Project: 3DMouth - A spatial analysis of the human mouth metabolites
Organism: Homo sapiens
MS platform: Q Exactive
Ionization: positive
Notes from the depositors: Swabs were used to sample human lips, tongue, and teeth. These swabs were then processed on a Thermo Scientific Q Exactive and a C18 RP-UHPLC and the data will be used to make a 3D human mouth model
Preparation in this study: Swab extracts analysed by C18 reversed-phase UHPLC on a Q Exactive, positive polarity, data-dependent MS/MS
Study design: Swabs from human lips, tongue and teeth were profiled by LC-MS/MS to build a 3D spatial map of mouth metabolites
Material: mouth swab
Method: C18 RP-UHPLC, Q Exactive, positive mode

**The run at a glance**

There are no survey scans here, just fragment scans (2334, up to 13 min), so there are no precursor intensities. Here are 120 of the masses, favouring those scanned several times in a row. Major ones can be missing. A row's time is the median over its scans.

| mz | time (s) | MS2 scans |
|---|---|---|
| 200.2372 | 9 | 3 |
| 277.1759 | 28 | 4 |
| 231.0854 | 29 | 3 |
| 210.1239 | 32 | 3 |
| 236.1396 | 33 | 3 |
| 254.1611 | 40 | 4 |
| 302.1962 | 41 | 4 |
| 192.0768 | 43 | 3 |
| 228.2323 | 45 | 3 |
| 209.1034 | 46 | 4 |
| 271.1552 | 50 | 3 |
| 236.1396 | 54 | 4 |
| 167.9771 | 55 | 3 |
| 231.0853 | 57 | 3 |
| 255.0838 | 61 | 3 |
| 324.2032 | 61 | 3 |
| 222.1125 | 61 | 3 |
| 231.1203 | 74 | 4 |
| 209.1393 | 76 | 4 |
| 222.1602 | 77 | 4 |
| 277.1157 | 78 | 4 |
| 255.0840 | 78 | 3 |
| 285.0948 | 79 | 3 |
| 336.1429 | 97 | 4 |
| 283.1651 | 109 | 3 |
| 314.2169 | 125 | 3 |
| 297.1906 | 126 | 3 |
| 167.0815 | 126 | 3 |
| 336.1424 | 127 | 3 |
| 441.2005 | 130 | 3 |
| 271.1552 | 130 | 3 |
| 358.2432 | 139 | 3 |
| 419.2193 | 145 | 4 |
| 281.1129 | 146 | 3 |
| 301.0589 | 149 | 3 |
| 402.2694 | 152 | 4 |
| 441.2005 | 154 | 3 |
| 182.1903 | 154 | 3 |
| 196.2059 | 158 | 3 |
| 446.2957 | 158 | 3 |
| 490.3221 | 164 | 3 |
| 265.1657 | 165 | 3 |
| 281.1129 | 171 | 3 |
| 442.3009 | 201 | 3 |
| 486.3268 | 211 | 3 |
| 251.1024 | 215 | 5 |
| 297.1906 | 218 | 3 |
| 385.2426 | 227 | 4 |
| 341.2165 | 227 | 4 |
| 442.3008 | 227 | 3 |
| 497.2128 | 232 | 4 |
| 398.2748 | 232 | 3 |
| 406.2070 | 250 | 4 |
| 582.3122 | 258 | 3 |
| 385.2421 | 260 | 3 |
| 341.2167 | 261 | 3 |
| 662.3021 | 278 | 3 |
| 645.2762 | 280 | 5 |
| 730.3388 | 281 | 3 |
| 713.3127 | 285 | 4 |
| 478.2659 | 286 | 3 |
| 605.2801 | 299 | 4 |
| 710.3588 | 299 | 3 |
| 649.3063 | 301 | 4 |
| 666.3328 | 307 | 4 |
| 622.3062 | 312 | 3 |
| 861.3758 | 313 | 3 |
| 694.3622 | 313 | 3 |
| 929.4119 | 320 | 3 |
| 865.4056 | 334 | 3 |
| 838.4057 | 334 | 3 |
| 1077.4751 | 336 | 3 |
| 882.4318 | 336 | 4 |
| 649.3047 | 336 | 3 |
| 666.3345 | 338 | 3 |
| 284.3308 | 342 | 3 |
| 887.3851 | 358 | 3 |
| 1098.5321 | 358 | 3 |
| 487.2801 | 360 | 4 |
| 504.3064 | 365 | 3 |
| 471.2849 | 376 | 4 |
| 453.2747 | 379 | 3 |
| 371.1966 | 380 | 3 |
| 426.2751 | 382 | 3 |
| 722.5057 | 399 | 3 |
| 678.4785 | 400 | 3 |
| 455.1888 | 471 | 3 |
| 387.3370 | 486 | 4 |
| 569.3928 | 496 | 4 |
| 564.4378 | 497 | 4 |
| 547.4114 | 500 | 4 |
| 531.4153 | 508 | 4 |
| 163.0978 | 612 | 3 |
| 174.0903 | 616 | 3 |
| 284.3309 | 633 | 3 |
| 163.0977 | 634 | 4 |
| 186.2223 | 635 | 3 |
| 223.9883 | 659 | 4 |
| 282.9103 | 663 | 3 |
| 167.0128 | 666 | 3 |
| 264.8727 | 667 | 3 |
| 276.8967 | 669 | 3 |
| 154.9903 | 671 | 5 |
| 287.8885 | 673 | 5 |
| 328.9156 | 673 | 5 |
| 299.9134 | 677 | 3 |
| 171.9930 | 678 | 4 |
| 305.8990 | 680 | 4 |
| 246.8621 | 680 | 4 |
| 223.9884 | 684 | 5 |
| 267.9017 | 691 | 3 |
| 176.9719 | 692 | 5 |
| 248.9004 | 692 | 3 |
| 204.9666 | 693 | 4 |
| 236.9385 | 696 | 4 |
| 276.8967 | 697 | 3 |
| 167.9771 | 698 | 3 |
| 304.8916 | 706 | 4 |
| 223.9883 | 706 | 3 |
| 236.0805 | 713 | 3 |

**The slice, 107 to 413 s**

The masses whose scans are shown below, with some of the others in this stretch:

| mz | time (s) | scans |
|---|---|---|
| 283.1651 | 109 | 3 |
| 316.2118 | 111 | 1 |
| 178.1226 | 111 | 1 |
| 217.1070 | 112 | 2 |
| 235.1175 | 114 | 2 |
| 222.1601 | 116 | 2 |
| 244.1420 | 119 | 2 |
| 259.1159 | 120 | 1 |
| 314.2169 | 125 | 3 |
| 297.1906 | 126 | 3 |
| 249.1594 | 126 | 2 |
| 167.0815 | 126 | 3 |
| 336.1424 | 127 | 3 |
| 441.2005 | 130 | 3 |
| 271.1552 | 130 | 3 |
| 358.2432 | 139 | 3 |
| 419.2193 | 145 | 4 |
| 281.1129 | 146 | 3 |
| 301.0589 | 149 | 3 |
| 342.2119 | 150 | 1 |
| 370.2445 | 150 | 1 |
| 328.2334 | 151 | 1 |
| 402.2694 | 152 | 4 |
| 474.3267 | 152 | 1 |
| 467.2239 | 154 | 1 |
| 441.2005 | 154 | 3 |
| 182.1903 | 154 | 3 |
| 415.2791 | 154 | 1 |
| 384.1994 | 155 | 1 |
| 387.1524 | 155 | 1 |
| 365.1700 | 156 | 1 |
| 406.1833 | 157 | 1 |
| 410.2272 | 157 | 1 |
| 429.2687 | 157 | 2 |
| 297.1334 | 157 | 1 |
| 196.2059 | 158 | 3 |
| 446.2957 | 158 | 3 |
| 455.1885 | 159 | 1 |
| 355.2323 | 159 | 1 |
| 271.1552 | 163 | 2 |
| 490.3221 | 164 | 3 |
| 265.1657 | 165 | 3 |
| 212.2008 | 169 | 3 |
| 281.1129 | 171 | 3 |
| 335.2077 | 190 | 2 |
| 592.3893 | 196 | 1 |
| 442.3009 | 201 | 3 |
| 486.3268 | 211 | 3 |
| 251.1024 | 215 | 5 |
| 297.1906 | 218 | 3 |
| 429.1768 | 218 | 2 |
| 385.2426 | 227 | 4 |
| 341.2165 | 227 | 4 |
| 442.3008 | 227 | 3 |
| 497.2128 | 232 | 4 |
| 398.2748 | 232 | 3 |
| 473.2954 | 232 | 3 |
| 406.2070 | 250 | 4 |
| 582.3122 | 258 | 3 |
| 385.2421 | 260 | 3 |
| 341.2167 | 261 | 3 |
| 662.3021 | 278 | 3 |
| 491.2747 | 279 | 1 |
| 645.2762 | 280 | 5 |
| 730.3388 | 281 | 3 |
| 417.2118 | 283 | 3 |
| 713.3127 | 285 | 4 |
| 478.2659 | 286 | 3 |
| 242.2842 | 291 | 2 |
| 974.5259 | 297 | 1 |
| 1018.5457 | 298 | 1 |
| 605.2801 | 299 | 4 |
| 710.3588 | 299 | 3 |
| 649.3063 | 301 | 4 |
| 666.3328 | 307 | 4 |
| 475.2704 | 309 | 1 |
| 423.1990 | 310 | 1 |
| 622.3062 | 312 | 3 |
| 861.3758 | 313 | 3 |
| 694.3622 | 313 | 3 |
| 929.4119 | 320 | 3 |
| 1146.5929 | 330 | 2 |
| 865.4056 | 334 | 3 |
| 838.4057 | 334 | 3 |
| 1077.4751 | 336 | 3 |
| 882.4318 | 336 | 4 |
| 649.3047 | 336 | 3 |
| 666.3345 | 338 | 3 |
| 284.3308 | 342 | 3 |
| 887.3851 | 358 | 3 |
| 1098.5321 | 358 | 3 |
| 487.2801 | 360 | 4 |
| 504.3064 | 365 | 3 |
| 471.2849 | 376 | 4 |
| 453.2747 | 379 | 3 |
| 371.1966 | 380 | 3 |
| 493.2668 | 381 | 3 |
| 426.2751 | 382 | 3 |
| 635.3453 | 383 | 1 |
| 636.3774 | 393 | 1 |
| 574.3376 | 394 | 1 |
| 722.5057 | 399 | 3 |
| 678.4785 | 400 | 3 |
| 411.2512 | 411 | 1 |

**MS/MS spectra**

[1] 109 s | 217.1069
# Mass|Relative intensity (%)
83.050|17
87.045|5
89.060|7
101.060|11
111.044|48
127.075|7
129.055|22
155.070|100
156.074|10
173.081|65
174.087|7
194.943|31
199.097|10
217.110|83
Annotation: Composition C10H17O5+; not identified further. (p = 0.99).
Peaks:
  m/z 83.050 C5H7O+
  m/z 87.045 C4H7O2+
  m/z 89.060 C4H9O2+
  m/z 101.060 C5H9O2+
  m/z 111.044 C6H7O2+
  m/z 127.075 C7H11O2+ (loss of C3H6O3)
  m/z 129.055 C6H9O3+ (loss of C4H8O2)
  m/z 173.081 C8H13O4+ (loss of C2H4O)
  m/z 199.097 C10H15O4+ (loss of H2O)
  m/z 217.110 C10H17O5+ (precursor)

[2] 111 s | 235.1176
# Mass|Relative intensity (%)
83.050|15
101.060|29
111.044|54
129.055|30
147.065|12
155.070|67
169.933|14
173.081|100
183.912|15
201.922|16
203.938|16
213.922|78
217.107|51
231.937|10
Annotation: Likely formula C10H18O6 ([M+H]+, ion C10H19O6+). (p = 0.92).
Peaks:
  m/z 83.050 C5H7O+
  m/z 101.060 C5H9O2+
  m/z 111.044 C6H7O2+
  m/z 129.055 C6H9O3+
  m/z 147.065 C6H11O4+ (loss of C4H8O2)
  m/z 173.081 C8H13O4+ (loss of C2H6O2)
  m/z 217.107 C10H17O5+ (loss of H2O)
Structure candidates for C10H18O6 [M+H]+, most likely first:
  0.37 bis(2-hydroxyethyl) hexanedioate, O=C(CCCCC(=O)OCCO)OCCO
  0.04 6-[2-(2-hydroxyethoxy)ethoxy]-6-oxohexanoic acid, O=C(O)CCCCC(=O)OCCOCCO
  0.59 none of these

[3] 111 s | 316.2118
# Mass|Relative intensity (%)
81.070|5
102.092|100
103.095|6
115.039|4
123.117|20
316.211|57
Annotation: Likely formula C16H29NO5 ([M+H]+, ion C16H30NO5+). (p = 0.92). Likely class: Fatty Acyls.
Peaks:
  m/z 81.070 C6H9+
  m/z 102.092 C5H12NO+
  m/z 115.039 C5H7O3+
  m/z 123.117 C9H15+
  m/z 316.211 C16H30NO5+ (precursor)
Structure candidates for C16H29NO5 [M+H]+, most likely first:
  0.11 COC(=O)CCC(=O)OCCN1C(C)(C)CC(O)CC1(C)C
  0.03 CC1(C)CC(OC(=O)CCCC(=O)O)CC(C)(C)N1CCO (in silico)
  0.03 COC(=O)CCC(=O)OC1CC(C)(C)N(CCO)C(C)(C)C1 (in silico)
  0.83 none of these

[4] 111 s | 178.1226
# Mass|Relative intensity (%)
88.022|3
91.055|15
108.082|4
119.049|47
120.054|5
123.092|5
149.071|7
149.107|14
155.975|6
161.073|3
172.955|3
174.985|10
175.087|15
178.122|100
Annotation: Composition C11H16NO+; not identified further. (p = 0.98).
Peaks:
  m/z 91.055 C7H7+ (loss of C4H9NO)
  m/z 108.082 C7H10N+ (loss of C4H6O)
  m/z 119.049 C8H7O+ (loss of C3H9N)
  m/z 178.122 C11H16NO+ (precursor)

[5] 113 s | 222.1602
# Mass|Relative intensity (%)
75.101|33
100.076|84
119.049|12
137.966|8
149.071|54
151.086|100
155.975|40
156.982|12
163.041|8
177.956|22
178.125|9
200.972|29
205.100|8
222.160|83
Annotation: Likely formula C12H19N3O ([M+H]+, ion C12H20N3O+). (p = 0.96).
Peaks:
  m/z 100.076 C5H10NO+
  m/z 119.049 C8H7O+
  m/z 149.071 C8H9N2O+ (loss of C4H11N)
  m/z 151.086 C8H11N2O+ (loss of C4H9N)
  m/z 178.125 C11H16NO+ (loss of CH4N2)
  m/z 222.160 C12H20N3O+ (precursor)
Structure candidates for C12H19N3O [M+H]+, most likely first:
  0.12 3-(3-amino-4-methylphenyl)-1,1-diethylurea, CCN(CC)C(=O)Nc1ccc(C)c(N)c1
  0.11 3-(3-amino-2-methylphenyl)-1,1-diethylurea, CCN(CC)C(=O)Nc1cccc(N)c1C
  0.08 3-(5-amino-2-methylphenyl)-1,1-diethylurea, CCN(CC)C(=O)Nc1cc(N)ccc1C
  0.69 none of these

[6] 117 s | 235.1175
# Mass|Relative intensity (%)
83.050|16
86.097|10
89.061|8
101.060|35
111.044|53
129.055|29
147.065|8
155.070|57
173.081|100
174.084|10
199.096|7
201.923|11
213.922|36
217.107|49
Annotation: The ion is best explained as C9H16N4NaO2+.
Peaks:
  m/z 83.050 C5H7O+
  m/z 86.097 C5H12N+
  m/z 101.060 C5H9O2+
  m/z 111.044 C6H7O2+
  m/z 147.065 C5H8N4Na+ (loss of C4H8O2)
  m/z 173.081 C7H10N4Na+ (loss of C2H6O2)
  m/z 217.107 C9H14N4NaO+ (loss of H2O)

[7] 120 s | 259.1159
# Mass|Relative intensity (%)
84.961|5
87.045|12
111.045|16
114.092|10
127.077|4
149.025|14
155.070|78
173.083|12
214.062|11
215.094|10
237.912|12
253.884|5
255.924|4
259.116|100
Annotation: Likely formula C10H20O6 ([M+Na]+, ion C10H20NaO6+). Another ion of the same compound would help confirm this. (p = 0.91).
Peaks:
  m/z 87.045 C4H7O2+
  m/z 111.045 C6H7O2+
  m/z 127.077 C7H11O2+
  m/z 173.083 C8H13O4+
  m/z 259.116 C10H20NaO6+ (precursor)

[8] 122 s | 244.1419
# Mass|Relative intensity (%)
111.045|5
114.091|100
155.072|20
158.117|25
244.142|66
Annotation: Appears at about the same time as scan 5, and the two masses fit one molecule, C12H19N3O, as [M+H]+ there and [M+Na]+ here. The ion is then C12H19N3NaO+.
Peaks:
  m/z 114.091 C6H12NO+
  m/z 244.142 C12H19N3NaO+ (precursor)

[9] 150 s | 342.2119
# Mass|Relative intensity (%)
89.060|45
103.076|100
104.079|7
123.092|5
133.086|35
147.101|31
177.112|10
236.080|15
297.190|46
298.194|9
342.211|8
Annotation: Tentatively COCCOCCOCCOCCOCCOCCOC=O or a related isomer (C14H28O8, [M+NH4]+). (p = 0.51).
Peaks:
  m/z 89.060 C4H9O2+
  m/z 103.076 C5H11O2+
  m/z 147.101 C7H15O3+
  m/z 177.112 C8H17O4+
  m/z 297.190 C13H29O7+ (loss of CH3NO)
  m/z 342.211 C14H32NO8+ (precursor)
Structure candidates for C14H28O8 [M+NH4]+, most likely first:
  0.33 COCCOCCOCCOCCOCCOCCOC=O
  0.67 none of these

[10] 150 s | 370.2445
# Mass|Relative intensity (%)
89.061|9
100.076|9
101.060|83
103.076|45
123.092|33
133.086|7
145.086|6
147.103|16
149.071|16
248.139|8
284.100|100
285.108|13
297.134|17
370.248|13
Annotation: Likely formula C16H32O8 ([M+NH4]+, ion C16H36NO8+). Much of the strong signal is not assigned to this ion.

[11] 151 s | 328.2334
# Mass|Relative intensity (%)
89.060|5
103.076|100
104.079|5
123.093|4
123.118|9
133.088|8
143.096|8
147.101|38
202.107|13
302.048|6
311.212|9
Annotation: Tentatively COCCOCCOCCOCCOCCOCCOC (C14H30O7, [M+NH4]+). (p = 0.67).
Peaks:
  m/z 89.060 C4H9O2+
  m/z 103.076 C5H11O2+
  m/z 123.118 C9H15+
  m/z 147.101 C7H15O3+
Structure candidates for C14H30O7 [M+NH4]+, most likely first:
  0.67 COCCOCCOCCOCCOCCOCCOC
  0.33 none of these

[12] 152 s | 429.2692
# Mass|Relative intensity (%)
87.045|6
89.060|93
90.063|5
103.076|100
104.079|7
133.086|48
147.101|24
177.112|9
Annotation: [M+H]+ of C19H40O10, probably nonaethylene glycol monomethyl ether, COCCOCCOCCOCCOCCOCCOCCOCCOCCO. (p = 0.76).
Peaks:
  m/z 87.045 C4H7O2+
  m/z 89.060 C4H9O2+
  m/z 103.076 C5H11O2+
  m/z 147.101 C7H15O3+
  m/z 177.112 C8H17O4+
Structure candidates for C19H40O10 [M+H]+, most likely first:
  0.76 nonaethylene glycol monomethyl ether, COCCOCCOCCOCCOCCOCCOCCOCCOCCO
  0.24 none of these

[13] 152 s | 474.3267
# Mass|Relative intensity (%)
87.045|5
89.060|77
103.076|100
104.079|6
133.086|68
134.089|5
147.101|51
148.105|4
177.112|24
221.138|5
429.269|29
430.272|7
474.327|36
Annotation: Likely formula C21H44O10 ([M+NH4]+, ion C21H48NO10+). (p = 0.91). Likely class: Organooxygen compounds. This scan alone may not settle the call.
Peaks:
  m/z 87.045 C4H7O2+
  m/z 89.060 C4H9O2+
  m/z 103.076 C5H11O2+
  m/z 147.101 C7H15O3+
  m/z 177.112 C8H17O4+
  m/z 221.138 C10H21O5+
  m/z 429.269 C19H41O10+ (loss of C2H7N)
  m/z 474.327 C21H48NO10+ (precursor)

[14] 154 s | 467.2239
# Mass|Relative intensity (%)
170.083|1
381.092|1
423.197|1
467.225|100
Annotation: Appears at about the same time as scan 12, and together they fit one molecule, C19H40O10, as [M+H]+ there and [M+K]+ here. The ion is then C19H40KO10+.

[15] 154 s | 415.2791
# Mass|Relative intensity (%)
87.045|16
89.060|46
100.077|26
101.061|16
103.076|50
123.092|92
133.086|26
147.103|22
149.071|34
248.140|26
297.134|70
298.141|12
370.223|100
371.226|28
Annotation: Ranked ion formulas (unconfirmed): C21H39N2O6+ 0.12. Neutral losses: C2H7N to 370.223. Low-mass fragments fit 101.061 C5H9O2+, 100.077 C5H10NO+, 89.060 C4H9O2+, 87.045 C4H7O2+. Commonly read as 89.060 (polyethylene glycol unit), though other structures fit.

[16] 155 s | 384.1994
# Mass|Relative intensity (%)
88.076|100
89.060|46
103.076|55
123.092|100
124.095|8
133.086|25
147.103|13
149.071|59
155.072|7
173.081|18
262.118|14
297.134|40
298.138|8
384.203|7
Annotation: Ion formula probably C19H30NO7+. Another ion of the same compound would help confirm this. (p = 0.65).
Peaks:
  m/z 88.076 C4H10NO+
  m/z 89.060 C4H9O2+
  m/z 103.076 C5H11O2+
  m/z 147.103 C7H15O3+
  m/z 173.081 C8H13O4+
  m/z 297.134 C15H21O6+ (loss of C4H9NO)
  m/z 384.203 C19H30NO7+ (precursor)

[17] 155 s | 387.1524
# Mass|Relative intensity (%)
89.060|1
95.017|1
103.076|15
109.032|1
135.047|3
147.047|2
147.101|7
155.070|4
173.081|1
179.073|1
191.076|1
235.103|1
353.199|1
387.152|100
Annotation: Likely formula C18H24N2O6 ([M+Na]+, ion C18H24N2NaO6+). Another ion of the same compound would help confirm this. (p = 0.83).
Peaks:
  m/z 89.060 C4H9O2+
  m/z 103.076 C5H11O2+
  m/z 147.101 C7H15O3+
  m/z 173.081 C8H13O4+
  m/z 387.152 C18H24N2NaO6+ (precursor)

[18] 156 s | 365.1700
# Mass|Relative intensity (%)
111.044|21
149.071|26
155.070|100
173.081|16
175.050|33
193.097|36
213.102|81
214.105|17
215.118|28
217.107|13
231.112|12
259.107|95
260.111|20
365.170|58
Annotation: Appears at about the same time as scan 17, and together they fit one molecule, C18H24N2O6, as [M+Na]+ there and [M+H]+ here. The ion is then C18H25N2O6+.
Peaks:
  m/z 111.044 C6H7O2+
  m/z 149.071 C8H9N2O+
  m/z 173.081 C8H13O4+
  m/z 175.050 C9H7N2O2+
  m/z 193.097 C10H13N2O2+
  m/z 213.102 C13H13N2O+
  m/z 215.118 C13H15N2O+
  m/z 217.107 C10H17O5+
  m/z 231.112 C13H15N2O2+
  m/z 259.107 C14H15N2O3+
  m/z 365.170 C18H25N2O6+ (precursor)

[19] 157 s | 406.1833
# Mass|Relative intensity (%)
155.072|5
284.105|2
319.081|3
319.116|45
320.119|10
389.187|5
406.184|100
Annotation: Ion formula probably C19H29NNaO7+. Another ion of the same compound would help confirm this. (p = 0.89).
Peaks:
  m/z 319.081 C14H16NaO7+ (loss of C5H13N)
  m/z 406.184 C19H29NNaO7+ (precursor)

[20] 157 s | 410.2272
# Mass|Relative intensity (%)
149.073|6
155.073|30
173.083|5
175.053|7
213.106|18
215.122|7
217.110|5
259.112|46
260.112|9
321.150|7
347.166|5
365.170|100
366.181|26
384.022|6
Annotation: Ion formula probably C20H32N3O6+. (p = 0.53).
Peaks:
  m/z 260.112 C11H18NO6+
  m/z 365.170 C18H25N2O6+ (loss of C2H7N)

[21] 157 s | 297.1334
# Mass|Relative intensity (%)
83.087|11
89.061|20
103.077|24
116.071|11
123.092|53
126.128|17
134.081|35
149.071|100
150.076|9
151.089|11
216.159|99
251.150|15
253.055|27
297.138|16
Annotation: The ion at 149.071 would be the monomer if this is a proton-bound dimer. Low-mass fragments fit 134.081 C5H12NO3+, 126.128 C8H16N+, 116.071 C5H10NO2+, 103.077 C5H11O2+, 89.061 C4H9O2+, 83.087 C6H11+. Commonly read as 89.061 (polyethylene glycol unit), though other structures fit.

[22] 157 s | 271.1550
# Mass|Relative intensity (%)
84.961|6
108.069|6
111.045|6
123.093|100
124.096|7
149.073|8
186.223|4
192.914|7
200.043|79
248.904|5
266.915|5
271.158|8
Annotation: Likely formula C15H18N4O ([M+H]+, ion C15H19N4O+). (p = 0.74). Likely class: Benzene and substituted derivatives. This scan alone may not settle the call.
Peaks:
  m/z 123.093 C7H11N2+
  m/z 271.158 C15H19N4O+ (precursor)
Structure candidates for C15H18N4O [M+H]+, most likely first:
  0.12 1,3-bis(3-amino-4-methylphenyl)urea, Cc1ccc(NC(=O)Nc2ccc(C)c(N)c2)cc1N
  0.10 1,3-bis(5-amino-2-methylphenyl)urea, Cc1ccc(N)cc1NC(=O)Nc1cc(N)ccc1C
  0.78 none of these

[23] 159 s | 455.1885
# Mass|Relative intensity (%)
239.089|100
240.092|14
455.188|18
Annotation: Ion formula probably C20H32NaO10+. Another ion of the same compound would help confirm this. (p = 0.73)

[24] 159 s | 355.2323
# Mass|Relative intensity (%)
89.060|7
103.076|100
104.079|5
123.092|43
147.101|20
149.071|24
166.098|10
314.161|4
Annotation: Tentatively COCCOCCOCCOCCOCCOCCOCCOC (C16H34O8, [M+H]+). (p = 0.67).
Peaks:
  m/z 89.060 C4H9O2+
  m/z 103.076 C5H11O2+
  m/z 147.101 C7H15O3+
Structure candidates for C16H34O8 [M+H]+, most likely first:
  0.67 COCCOCCOCCOCCOCCOCCOCCOC
  0.33 none of these

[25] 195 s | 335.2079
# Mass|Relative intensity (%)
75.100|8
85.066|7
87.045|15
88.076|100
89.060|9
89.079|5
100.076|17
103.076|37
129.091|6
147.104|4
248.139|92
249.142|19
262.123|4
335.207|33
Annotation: Likely formula C17H26N4O3 ([M+H]+, ion C17H27N4O3+). (p = 0.90). Likely class: Benzene and substituted derivatives.
Peaks:
  m/z 85.066 C5H9O+
  m/z 87.045 C4H7O2+
  m/z 88.076 C4H10NO+
  m/z 100.076 C5H10NO+
  m/z 103.076 C5H11O2+
  m/z 129.091 C7H13O2+
  m/z 147.104 C7H15O3+
  m/z 248.139 C13H18N3O2+ (loss of C4H9NO)
  m/z 335.207 C17H27N4O3+ (precursor)

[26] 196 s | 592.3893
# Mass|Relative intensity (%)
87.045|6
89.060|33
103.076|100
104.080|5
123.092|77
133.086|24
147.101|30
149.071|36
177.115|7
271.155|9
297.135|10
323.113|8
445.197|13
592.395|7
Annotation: Composition C26H58NO13+; not identified further. Another ion of the same compound would help confirm this. (p = 0.91).
Peaks:
  m/z 87.045 C4H7O2+
  m/z 89.060 C4H9O2+
  m/z 103.076 C5H11O2+
  m/z 147.101 C7H15O3+
  m/z 271.155 C14H23O5+
  m/z 297.135 C15H21O6+
  m/z 592.395 C26H58NO13+ (precursor)

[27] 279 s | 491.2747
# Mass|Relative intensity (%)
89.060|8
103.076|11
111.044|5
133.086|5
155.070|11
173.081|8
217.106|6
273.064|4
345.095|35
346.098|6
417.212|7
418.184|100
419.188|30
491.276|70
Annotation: Likely formula C25H36N6O3 ([M+Na]+, ion C25H36N6NaO3+). Another ion of the same compound would help confirm this. (p = 0.76).
Peaks:
  m/z 103.076 C5H11O2+
  m/z 111.044 C6H7O2+
  m/z 173.081 C7H10N4Na+
  m/z 273.064 C15H10N2NaO2+
  m/z 418.184 C21H25N5NaO3+ (loss of C4H11N)
  m/z 491.276 C25H36N6NaO3+ (precursor)

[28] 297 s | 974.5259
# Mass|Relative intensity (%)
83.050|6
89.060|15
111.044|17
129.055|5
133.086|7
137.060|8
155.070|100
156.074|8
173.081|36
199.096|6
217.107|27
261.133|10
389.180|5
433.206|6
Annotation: Ion formula probably C44H80NO22+. (p = 0.85).
Peaks:
  m/z 83.050 C5H7O+
  m/z 89.060 C4H9O2+
  m/z 111.044 C6H7O2+
  m/z 129.055 C6H9O3+
  m/z 137.060 C8H9O2+
  m/z 173.081 C8H13O4+
  m/z 199.096 C10H15O4+
  m/z 217.107 C10H17O5+
  m/z 261.133 C12H21O6+
  m/z 389.180 C18H29O9+

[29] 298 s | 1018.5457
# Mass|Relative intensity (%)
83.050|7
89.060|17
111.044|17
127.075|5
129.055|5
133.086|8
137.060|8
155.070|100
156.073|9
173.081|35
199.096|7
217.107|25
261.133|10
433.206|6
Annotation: Ion formula probably C46H84NO23+. (p = 0.58).
Peaks:
  m/z 83.050 C5H7O+
  m/z 89.060 C4H9O2+
  m/z 111.044 C6H7O2+
  m/z 127.075 C7H11O2+
  m/z 129.055 C6H9O3+
  m/z 137.060 C8H9O2+
  m/z 173.081 C8H13O4+
  m/z 199.096 C10H15O4+
  m/z 217.107 C10H17O5+
  m/z 261.133 C12H21O6+

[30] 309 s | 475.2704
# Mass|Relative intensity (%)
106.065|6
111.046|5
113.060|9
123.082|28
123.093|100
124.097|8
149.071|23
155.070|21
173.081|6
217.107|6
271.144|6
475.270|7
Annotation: Low-mass fragments fit 123.093 C7H11N2+, 123.082 C8H11O+, 111.046 C6H7O2+.

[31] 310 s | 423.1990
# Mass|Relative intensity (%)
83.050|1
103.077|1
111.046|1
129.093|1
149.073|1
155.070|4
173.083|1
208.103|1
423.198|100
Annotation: Likely formula C20H32O8 ([M+Na]+, ion C20H32NaO8+). Another ion of the same compound would help confirm this. (p = 0.92).
Peaks:
  m/z 83.050 C5H7O+
  m/z 103.077 C5H11O2+
  m/z 111.046 C6H7O2+
  m/z 129.093 C7H13O2+
  m/z 173.083 C8H13O4+
  m/z 423.198 C20H32NaO8+ (precursor)

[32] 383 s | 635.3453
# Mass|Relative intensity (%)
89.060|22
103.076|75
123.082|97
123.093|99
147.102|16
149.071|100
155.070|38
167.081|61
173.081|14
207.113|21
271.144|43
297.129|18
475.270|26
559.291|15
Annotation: Low-mass fragments fit 123.093 C7H11N2+, 123.082 C8H11O+, 89.060 C4H9O2+. Commonly read as 89.060 (polyethylene glycol unit), though other structures fit.

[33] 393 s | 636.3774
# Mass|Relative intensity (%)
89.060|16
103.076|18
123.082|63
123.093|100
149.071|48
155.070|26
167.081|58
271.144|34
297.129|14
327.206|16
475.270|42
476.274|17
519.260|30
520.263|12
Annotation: Low-mass fragments fit 123.093 C7H11N2+, 123.082 C8H11O+, 89.060 C4H9O2+. Commonly read as 89.060 (polyethylene glycol unit), though other structures fit.

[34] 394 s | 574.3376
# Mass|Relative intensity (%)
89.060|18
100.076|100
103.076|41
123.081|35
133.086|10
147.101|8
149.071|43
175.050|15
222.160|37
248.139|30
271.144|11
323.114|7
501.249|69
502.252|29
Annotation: Likely formula C16H22O4 ([2M+NH4]+, ion C32H48NO8+). Another ion of the same compound would help confirm this. (p = 0.79).
Peaks:
  m/z 100.076 C5H10NO+
  m/z 103.076 C5H11O2+
  m/z 123.081 C8H11O+
  m/z 147.101 C7H15O3+
  m/z 323.114 C16H19O7+
  m/z 501.249 C28H37O8+ (loss of C4H11N)

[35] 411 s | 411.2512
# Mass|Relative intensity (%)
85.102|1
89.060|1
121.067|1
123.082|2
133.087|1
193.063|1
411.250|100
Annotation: Likely formula C24H36O4 ([M+Na]+, ion C24H36NaO4+). (p = 0.91). Likely class: Prenol lipids. Another ion of the same compound would help confirm this.
Peaks:
  m/z 85.102 C6H13+
  m/z 121.067 C8H9O+
  m/z 123.082 C8H11O+
  m/z 193.063 C12H10NaO+
  m/z 411.250 C24H36NaO4+ (precursor)

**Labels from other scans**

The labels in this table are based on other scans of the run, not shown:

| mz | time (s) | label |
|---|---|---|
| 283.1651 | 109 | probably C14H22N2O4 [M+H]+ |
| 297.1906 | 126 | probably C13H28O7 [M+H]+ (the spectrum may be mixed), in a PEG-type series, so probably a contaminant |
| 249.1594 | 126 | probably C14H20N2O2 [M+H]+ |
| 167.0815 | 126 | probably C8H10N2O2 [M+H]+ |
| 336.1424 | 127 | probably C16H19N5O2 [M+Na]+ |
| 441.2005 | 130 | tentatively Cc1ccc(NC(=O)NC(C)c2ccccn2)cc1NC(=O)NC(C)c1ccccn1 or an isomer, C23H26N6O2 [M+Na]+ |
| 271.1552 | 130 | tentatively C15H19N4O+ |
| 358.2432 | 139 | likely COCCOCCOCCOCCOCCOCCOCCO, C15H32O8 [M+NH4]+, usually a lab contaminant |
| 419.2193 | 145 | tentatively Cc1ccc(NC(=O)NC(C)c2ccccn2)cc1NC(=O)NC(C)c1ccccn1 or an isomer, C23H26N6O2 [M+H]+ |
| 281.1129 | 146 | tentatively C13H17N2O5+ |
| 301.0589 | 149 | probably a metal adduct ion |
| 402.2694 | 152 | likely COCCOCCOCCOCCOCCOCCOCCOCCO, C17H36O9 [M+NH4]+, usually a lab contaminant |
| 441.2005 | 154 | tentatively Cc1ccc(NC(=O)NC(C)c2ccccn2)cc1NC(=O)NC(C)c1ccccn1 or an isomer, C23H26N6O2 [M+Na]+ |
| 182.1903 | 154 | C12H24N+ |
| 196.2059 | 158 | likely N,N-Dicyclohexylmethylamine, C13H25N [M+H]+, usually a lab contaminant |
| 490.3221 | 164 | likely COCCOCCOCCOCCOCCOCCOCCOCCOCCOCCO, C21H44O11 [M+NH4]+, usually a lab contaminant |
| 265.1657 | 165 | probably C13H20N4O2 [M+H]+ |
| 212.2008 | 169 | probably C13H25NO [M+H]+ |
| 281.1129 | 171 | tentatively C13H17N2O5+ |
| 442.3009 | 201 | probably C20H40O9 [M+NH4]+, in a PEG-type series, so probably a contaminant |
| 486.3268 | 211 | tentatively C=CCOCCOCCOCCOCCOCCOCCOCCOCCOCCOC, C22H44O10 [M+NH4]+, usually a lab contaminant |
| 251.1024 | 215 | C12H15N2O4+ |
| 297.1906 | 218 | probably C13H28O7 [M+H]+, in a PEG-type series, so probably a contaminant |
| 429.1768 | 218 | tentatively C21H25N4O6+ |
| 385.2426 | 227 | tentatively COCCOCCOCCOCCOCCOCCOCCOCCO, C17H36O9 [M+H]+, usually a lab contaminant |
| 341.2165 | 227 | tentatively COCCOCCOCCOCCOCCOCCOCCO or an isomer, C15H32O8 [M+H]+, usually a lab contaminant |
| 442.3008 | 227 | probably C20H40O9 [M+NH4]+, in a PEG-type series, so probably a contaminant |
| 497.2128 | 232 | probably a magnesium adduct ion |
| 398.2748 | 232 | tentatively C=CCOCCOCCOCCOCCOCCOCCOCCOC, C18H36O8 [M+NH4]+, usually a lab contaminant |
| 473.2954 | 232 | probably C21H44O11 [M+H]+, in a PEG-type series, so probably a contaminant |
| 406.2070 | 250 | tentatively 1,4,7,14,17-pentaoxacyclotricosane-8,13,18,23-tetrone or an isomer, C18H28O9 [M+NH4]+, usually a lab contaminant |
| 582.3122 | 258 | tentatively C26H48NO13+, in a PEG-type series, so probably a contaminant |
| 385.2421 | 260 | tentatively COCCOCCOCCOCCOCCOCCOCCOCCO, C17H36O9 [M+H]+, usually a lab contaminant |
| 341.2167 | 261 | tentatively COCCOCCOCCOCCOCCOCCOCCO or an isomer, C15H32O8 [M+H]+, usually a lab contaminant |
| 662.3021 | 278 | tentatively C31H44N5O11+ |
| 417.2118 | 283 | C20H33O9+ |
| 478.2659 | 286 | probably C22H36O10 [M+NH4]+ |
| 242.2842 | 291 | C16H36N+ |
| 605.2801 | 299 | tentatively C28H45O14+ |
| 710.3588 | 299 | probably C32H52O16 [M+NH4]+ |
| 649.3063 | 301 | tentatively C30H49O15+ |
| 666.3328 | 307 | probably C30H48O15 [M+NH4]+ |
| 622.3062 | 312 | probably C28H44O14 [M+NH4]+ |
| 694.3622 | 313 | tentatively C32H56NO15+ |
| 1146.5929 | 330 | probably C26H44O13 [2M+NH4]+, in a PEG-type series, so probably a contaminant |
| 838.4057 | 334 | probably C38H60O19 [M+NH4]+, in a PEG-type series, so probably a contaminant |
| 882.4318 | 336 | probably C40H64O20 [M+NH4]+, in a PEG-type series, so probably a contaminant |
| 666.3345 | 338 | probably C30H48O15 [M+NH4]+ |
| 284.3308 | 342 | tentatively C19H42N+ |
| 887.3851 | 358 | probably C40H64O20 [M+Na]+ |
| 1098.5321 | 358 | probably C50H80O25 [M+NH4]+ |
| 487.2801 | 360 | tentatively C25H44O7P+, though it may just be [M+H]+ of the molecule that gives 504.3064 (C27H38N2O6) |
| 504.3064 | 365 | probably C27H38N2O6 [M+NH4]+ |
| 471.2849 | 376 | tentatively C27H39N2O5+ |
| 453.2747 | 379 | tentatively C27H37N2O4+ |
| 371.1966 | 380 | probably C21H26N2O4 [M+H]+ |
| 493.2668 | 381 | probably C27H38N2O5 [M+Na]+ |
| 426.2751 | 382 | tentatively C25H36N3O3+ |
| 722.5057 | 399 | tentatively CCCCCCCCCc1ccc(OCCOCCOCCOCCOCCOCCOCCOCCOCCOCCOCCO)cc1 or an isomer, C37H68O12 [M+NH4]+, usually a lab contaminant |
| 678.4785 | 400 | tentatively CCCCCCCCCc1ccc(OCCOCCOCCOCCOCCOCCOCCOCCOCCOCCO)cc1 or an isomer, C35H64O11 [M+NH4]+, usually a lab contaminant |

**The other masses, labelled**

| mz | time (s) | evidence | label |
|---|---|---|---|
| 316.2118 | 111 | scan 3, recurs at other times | probably C16H29NO5 [M+H]+ (perhaps background, or a peak's tail) |
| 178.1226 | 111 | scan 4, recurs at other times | C11H16NO+ (perhaps background, or a peak's tail) |
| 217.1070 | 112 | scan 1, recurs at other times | C10H17O5+ (perhaps background, or a peak's tail) |
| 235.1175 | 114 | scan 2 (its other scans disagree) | probably C10H18O6 [M+H]+ |
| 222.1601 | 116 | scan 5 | probably C12H19N3O [M+H]+ |
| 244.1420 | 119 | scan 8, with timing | probably [M+Na]+ of the molecule that gives 222.1601 (C12H19N3O) |
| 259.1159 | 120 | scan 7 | probably C10H20O6 [M+Na]+ |
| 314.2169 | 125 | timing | probably [M+NH4]+ of the molecule that gives 297.1906 (C13H28O7), in a PEG-type series, so probably a contaminant |
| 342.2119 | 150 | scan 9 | tentatively COCCOCCOCCOCCOCCOCCOC=O or an isomer, C14H28O8 [M+NH4]+, usually a lab contaminant |
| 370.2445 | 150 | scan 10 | probably C16H32O8 [M+NH4]+ (the spectrum may be mixed) |
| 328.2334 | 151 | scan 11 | tentatively COCCOCCOCCOCCOCCOCCOC, C14H30O7 [M+NH4]+, usually a lab contaminant |
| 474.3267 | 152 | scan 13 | probably C21H44O10 [M+NH4]+, in a PEG-type series, so probably a contaminant |
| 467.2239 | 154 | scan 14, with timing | probably [M+K]+ of the molecule that gives 429.2687 (likely nonaethylene glycol monomethyl ether), usually a lab contaminant |
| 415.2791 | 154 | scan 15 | no label |
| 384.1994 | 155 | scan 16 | tentatively C19H30NO7+ |
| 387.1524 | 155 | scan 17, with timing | probably [M+Na]+ of the molecule that gives 365.1700 (C18H24N2O6) |
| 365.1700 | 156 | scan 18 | probably C18H24N2O6 [M+H]+ |
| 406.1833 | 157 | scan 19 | tentatively C19H29NNaO7+ |
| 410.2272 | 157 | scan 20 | tentatively C20H32N3O6+ |
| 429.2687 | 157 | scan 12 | likely nonaethylene glycol monomethyl ether, C19H40O10 [M+H]+, usually a lab contaminant |
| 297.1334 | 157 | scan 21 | no label |
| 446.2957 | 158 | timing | probably [M+NH4]+ of the molecule that gives 429.2687 (likely nonaethylene glycol monomethyl ether), usually a lab contaminant |
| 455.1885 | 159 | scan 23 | tentatively C20H32NaO10+ |
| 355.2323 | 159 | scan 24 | tentatively COCCOCCOCCOCCOCCOCCOCCOC, C16H34O8 [M+H]+, usually a lab contaminant |
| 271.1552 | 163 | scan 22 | probably C15H18N4O [M+H]+ |
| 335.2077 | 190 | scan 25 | probably C17H26N4O3 [M+H]+ |
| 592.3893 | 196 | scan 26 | probably C26H58NO13+, in a PEG-type series, so probably a contaminant |
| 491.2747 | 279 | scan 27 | probably C25H36N6O3 [M+Na]+ |
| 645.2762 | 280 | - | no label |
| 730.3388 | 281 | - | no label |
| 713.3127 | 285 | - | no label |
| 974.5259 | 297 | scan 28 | tentatively C44H80NO22+, in a PEG-type series, so probably a contaminant |
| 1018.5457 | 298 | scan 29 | tentatively C46H84NO23+, in a PEG-type series, so probably a contaminant |
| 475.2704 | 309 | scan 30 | no label |
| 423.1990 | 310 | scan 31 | probably C20H32O8 [M+Na]+ |
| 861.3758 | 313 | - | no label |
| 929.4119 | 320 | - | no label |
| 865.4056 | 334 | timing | probably [M+H]+ of the molecule that gives 882.4318 (C40H64O20), in a PEG-type series, so probably a contaminant |
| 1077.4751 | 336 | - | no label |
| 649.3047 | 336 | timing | probably [M+H]+ of the molecule that gives 666.3345 (C30H48O15) |
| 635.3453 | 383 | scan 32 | no label |
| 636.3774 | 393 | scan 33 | no label |
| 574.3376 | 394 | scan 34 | probably C16H22O4 [2M+NH4]+ |
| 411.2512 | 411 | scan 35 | probably C24H36O4 [M+Na]+ |

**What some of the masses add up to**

- At 116 s, 2 masses probably come from one molecule, C12H19N3O: 222.1601 [M+H]+ and 244.1420 [M+Na]+.
- At 126 s, 2 masses probably come from one molecule, C13H28O7, in a PEG-type series, so probably a contaminant: 297.1906 [M+H]+ and 314.2169 [M+NH4]+.
- At 156 s, 2 masses probably come from one molecule, C18H24N2O6: 365.1700 [M+H]+ and 387.1524 [M+Na]+.
- At 157 s, 3 masses probably come from one molecule, likely nonaethylene glycol monomethyl ether (C19H40O10), usually a lab contaminant: 429.2687 [M+H]+, 446.2957 [M+NH4]+ and 467.2239 [M+K]+.
- At 336 s, 2 masses probably come from one molecule, C40H64O20, in a PEG-type series, so probably a contaminant: 882.4318 [M+NH4]+ and 865.4056 [M+H]+.
- At 338 s, 2 masses probably come from one molecule, C30H48O15: 666.3345 [M+NH4]+ and 649.3047 [M+H]+.